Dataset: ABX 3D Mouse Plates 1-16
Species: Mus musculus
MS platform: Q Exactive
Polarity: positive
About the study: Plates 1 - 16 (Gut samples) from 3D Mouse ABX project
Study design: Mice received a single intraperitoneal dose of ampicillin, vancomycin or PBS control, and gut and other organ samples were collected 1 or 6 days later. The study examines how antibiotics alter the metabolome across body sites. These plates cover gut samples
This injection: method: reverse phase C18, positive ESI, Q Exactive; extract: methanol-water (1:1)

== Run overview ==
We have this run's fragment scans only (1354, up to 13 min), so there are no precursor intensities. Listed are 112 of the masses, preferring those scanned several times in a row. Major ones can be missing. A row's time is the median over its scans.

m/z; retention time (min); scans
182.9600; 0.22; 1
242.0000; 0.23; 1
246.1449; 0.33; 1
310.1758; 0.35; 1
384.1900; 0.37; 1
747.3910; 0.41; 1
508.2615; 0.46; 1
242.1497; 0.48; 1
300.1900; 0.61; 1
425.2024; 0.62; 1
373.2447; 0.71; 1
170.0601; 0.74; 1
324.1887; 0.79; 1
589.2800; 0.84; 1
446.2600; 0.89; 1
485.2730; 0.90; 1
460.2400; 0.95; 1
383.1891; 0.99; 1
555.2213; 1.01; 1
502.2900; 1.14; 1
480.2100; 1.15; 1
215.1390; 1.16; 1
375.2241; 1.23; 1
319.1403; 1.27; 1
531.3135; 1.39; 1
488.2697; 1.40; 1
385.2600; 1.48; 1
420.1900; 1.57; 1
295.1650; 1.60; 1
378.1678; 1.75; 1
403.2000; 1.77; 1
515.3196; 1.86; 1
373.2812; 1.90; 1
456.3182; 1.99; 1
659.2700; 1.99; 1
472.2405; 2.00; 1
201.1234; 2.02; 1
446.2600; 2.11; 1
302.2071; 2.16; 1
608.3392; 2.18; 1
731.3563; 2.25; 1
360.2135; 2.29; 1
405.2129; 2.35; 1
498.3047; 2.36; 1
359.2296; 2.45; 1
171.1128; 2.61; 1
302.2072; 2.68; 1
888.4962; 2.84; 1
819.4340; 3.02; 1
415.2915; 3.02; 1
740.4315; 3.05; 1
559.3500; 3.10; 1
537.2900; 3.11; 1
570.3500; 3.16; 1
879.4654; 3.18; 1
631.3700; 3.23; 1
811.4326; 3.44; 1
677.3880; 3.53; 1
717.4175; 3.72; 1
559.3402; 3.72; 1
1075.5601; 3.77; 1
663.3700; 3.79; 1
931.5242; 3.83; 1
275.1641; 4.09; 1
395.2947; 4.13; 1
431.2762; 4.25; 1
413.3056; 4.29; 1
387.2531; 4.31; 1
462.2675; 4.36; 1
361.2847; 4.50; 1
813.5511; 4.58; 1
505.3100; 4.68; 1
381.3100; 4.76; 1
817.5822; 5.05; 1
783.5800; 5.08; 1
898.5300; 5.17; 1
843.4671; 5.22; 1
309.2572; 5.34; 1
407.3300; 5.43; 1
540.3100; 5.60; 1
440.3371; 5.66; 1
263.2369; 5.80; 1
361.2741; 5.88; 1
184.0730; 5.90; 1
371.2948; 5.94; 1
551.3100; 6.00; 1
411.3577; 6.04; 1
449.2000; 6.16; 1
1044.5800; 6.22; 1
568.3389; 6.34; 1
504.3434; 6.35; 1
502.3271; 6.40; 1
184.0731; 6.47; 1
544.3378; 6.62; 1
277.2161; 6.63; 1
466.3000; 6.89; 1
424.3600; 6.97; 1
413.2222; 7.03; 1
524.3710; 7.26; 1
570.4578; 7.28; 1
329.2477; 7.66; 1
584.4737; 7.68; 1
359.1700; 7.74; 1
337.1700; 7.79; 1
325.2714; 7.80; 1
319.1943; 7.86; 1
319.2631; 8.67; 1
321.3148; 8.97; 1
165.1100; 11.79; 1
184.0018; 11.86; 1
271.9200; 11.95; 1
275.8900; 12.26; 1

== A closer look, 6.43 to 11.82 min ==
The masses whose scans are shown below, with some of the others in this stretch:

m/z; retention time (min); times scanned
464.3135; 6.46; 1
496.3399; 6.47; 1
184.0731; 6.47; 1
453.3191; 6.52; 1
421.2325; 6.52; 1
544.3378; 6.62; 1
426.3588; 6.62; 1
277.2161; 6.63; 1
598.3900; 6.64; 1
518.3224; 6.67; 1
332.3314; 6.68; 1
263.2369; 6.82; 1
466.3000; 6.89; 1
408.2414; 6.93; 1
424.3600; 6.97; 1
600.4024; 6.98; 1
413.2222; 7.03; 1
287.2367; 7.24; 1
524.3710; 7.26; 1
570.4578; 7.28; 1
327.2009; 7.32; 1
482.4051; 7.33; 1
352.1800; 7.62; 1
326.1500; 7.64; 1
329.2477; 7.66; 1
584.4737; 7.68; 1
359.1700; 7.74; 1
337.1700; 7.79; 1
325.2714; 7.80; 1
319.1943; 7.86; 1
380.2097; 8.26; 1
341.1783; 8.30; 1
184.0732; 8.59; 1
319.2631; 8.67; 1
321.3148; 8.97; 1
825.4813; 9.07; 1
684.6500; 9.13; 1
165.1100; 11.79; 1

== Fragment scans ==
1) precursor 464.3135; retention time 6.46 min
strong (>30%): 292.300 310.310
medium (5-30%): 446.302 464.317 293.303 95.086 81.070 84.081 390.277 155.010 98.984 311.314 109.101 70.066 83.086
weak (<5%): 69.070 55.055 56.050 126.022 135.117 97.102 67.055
Ion C23H47NO6P+, likely [M+H]+ of C23H46NO6P; structure open. Class: Glycerophospholipids.
Structure candidates for C23H46NO6P [M+H]+, most likely first: CCCCCC=CCC=CCCCCCCCCNCCOP(=O)(O)OCC(O)CO (in silico), p=13%; something else, p=87%
Fragment ions: 69.070 C5H9+; 70.066 C4H8N+; 81.070 C6H9+; 83.086 C6H11+; 84.081 C5H10N+; 95.086 C7H11+; 98.984 H4O4P+; 109.101 C8H13+; 155.010 C3H8O5P+; 292.300 C20H38N+; 310.310 C20H40NO+; 390.277 C20H41NO4P+ loss of C3H6O2; 446.302 C23H45NO5P+ loss of H2O; 464.317 C23H47NO6P+ (precursor)

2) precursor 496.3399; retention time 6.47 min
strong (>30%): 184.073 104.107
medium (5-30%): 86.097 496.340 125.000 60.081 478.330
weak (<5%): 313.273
Fragments are those of a lysophosphatidylcholine. Mass fits LPC 16:0, C24H50NO7P, as [M+H]+. Branching and the place of the chain on the backbone are not determined.
Fragment ions: 60.081 C3H10N+; 86.097 C5H12N+; 104.107 C5H14NO+; 125.000 C2H6O4P+; 184.073 C5H15NO4P+; 478.330 C24H49NO6P+ loss of H2O; 496.340 C24H51NO7P+ (precursor)

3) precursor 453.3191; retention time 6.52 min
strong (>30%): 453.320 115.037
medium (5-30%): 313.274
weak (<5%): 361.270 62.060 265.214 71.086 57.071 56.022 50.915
Ion C24H46NaO6+, likely [M+Na]+ of C24H46O6; structure open.
Fragment ions: 57.071 C4H9+; 71.086 C5H11+; 115.037 C3H8NaO3+; 265.214 C15H30NaO2+; 313.274 C19H37O3+; 361.270 C21H38NaO3+ loss of C3H8O3; 453.320 C24H46NaO6+ (precursor)

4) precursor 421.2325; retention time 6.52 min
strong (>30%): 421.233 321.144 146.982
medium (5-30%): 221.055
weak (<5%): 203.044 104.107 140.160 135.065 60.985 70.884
Ion C18H39NaO7P+, likely [M+Na]+ of C18H39O7P; structure open. Class: Organic phosphoric acids and derivatives.
Structure candidates for C18H39O7P [M+Na]+, most likely first: Tri(butoxyethyl)phosphate, CCCCOCCOP(=O)(OCCOCCCC)OCCOCCCC, p=17%; something else, p=83%
Fragment ions: 135.065 C5H11O4+; 146.982 C2H5NaO4P+; 203.044 C6H13NaO4P+; 221.055 C6H15NaO5P+; 321.144 C12H27NaO6P+; 421.233 C18H39NaO7P+ (precursor)

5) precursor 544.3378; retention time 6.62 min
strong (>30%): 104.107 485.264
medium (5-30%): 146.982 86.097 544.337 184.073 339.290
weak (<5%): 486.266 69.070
LPC 18:1, C26H52NO7P, [M+Na]+ (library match). Compound class: lysophosphatidylcholine.
Fragment ions: 86.097 C5H12N+; 104.107 C5H14NO+; 146.982 C2H5NaO4P+; 339.290 C21H39O3+; 485.264 C23H43NaO7P+ loss of C3H9N; 544.337 C26H52NNaO7P+ (precursor)

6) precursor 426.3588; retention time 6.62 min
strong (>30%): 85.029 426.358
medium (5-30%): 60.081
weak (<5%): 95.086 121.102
Ion formula C25H48NO4+; adduct and structure open. Class: Fatty Acyls.
Fragment ions: 60.081 C3H10N+; 85.029 C4H5O2+; 426.358 C25H48NO4+ (precursor)

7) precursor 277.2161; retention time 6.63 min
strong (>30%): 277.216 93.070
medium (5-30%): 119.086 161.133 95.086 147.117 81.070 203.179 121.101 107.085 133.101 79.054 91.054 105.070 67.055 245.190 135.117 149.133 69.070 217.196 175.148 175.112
Ion formula C18H29O2+; adduct and structure open. Class: Fatty Acyls.
Fragment ions: 67.055 C5H7+; 69.070 C5H9+; 79.054 C6H7+; 81.070 C6H9+; 91.054 C7H7+; 93.070 C7H9+; 95.086 C7H11+; 105.070 C8H9+; 107.085 C8H11+; 119.086 C9H11+; 121.101 C9H13+; 133.101 C10H13+; 135.117 C10H15+; 147.117 C11H15+; 149.133 C11H17+; 161.133 C12H17+; 175.112 C12H15O+; 175.148 C13H19+; 203.179 C15H23+ loss of C3H6O2; 217.196 C16H25+ loss of C2H4O2; 245.190 C17H25O+ loss of CH4O; 277.216 C18H29O2+ (precursor)

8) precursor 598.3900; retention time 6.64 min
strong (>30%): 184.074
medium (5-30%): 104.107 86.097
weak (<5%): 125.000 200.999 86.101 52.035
lysophosphatidylcholine; LPC 24:5; C32H56NO7P; [M+H]+. Double-bond position and branching are not determined.
Fragment ions: 86.097 C5H12N+; 104.107 C5H14NO+; 125.000 C2H6O4P+; 184.074 C5H15NO4P+

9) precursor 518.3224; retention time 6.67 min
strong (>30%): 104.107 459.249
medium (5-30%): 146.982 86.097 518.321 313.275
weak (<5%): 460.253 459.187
Lipid LPC 16:0 (C24H50NO7P, [M+Na]+), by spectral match. Branching and the place of the chain on the backbone are not determined. Compound class: lysophosphatidylcholine.
Fragment ions: 86.097 C5H12N+; 104.107 C5H14NO+; 146.982 C2H5NaO4P+; 313.275 C19H37O3+; 459.249 C21H41NaO7P+ loss of C3H9N; 518.321 C24H50NNaO7P+ (precursor)

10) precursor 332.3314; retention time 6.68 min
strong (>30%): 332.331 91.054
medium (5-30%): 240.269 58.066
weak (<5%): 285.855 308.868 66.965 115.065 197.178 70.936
[M]+ of C23H42N: Benzyl-dimethyl-tetradecylammonium, CCCCCCCCCCCCCC[N+](C)(C)Cc1ccccc1, or an isomer much like it. Class: Benzene and substituted derivatives.
Fragment ions: 58.066 C3H8N+; 91.054 C7H7+; 240.269 C16H34N+ loss of C7H8; 332.331 C23H42N+ (precursor)

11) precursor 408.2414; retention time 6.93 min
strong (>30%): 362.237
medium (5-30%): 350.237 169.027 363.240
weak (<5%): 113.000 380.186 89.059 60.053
Precursor loses CH2O2 to 362.237. Ranked ion formulas (unconfirmed): C22H35ClN3O2+, score 0.24.

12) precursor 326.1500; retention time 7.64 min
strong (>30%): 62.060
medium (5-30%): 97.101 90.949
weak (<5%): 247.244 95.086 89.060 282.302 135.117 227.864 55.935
Best ion formula, uncertain: C18H20N3O3+. This scan alone may not settle the call.
Fragment ions: 62.060 C2H8NO+; 95.086 C7H11+; 97.101 C7H13+

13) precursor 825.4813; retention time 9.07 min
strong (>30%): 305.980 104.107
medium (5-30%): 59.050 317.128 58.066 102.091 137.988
Best ion formula, uncertain: C44H76KNaO8P+. This ion alone may not settle the call. Some main peaks are unassigned, so the spectrum may be mixed.

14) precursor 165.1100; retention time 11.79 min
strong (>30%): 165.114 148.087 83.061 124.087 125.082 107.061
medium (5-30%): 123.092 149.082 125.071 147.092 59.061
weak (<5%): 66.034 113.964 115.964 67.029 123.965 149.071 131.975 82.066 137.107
The ion at 83.061 would be the monomer if this is a proton-bound dimer. Small ions: 83.061 C4H7N2+, 59.061 C2H7N2+.

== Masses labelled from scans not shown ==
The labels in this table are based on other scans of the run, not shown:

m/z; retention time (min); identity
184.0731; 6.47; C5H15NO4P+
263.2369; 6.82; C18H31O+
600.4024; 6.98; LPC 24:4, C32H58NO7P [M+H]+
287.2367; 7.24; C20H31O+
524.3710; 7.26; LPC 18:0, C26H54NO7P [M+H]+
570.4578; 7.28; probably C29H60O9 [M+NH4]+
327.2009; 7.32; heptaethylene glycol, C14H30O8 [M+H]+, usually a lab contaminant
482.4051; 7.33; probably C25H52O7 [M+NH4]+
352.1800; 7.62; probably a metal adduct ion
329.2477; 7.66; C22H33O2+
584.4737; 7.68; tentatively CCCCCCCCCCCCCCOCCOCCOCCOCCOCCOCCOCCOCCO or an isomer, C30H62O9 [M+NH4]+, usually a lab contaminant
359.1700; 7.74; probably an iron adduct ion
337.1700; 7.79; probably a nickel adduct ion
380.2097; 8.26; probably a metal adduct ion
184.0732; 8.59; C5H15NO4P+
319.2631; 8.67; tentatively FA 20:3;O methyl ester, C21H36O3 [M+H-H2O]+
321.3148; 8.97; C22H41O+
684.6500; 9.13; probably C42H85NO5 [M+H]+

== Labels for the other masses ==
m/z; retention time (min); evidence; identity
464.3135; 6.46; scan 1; probably C23H46NO6P [M+H]+
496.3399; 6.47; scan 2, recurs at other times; LPC 16:0, C24H50NO7P [M+H]+ (perhaps background, or a peak's tail)
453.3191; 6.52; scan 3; probably C24H46O6 [M+Na]+
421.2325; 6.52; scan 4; probably C18H39O7P [M+Na]+
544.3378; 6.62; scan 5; putatively LPC 18:1, C26H52NO7P [M+Na]+
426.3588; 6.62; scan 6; C25H48NO4+
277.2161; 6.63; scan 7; C18H29O2+
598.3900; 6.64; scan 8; LPC 24:5, C32H56NO7P [M+H]+
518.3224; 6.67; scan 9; putatively LPC 16:0, C24H50NO7P [M+Na]+
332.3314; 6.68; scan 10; Benzyl-dimethyl-tetradecylammonium or an isomer, C23H42N [M]+, usually a lab contaminant
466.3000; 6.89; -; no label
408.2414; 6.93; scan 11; no label
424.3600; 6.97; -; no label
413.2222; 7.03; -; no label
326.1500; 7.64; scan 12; tentatively C18H20N3O3+
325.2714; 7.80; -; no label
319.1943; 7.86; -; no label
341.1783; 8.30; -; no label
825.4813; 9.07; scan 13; tentatively C44H76KNaO8P+ (the spectrum may be mixed)
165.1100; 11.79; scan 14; no label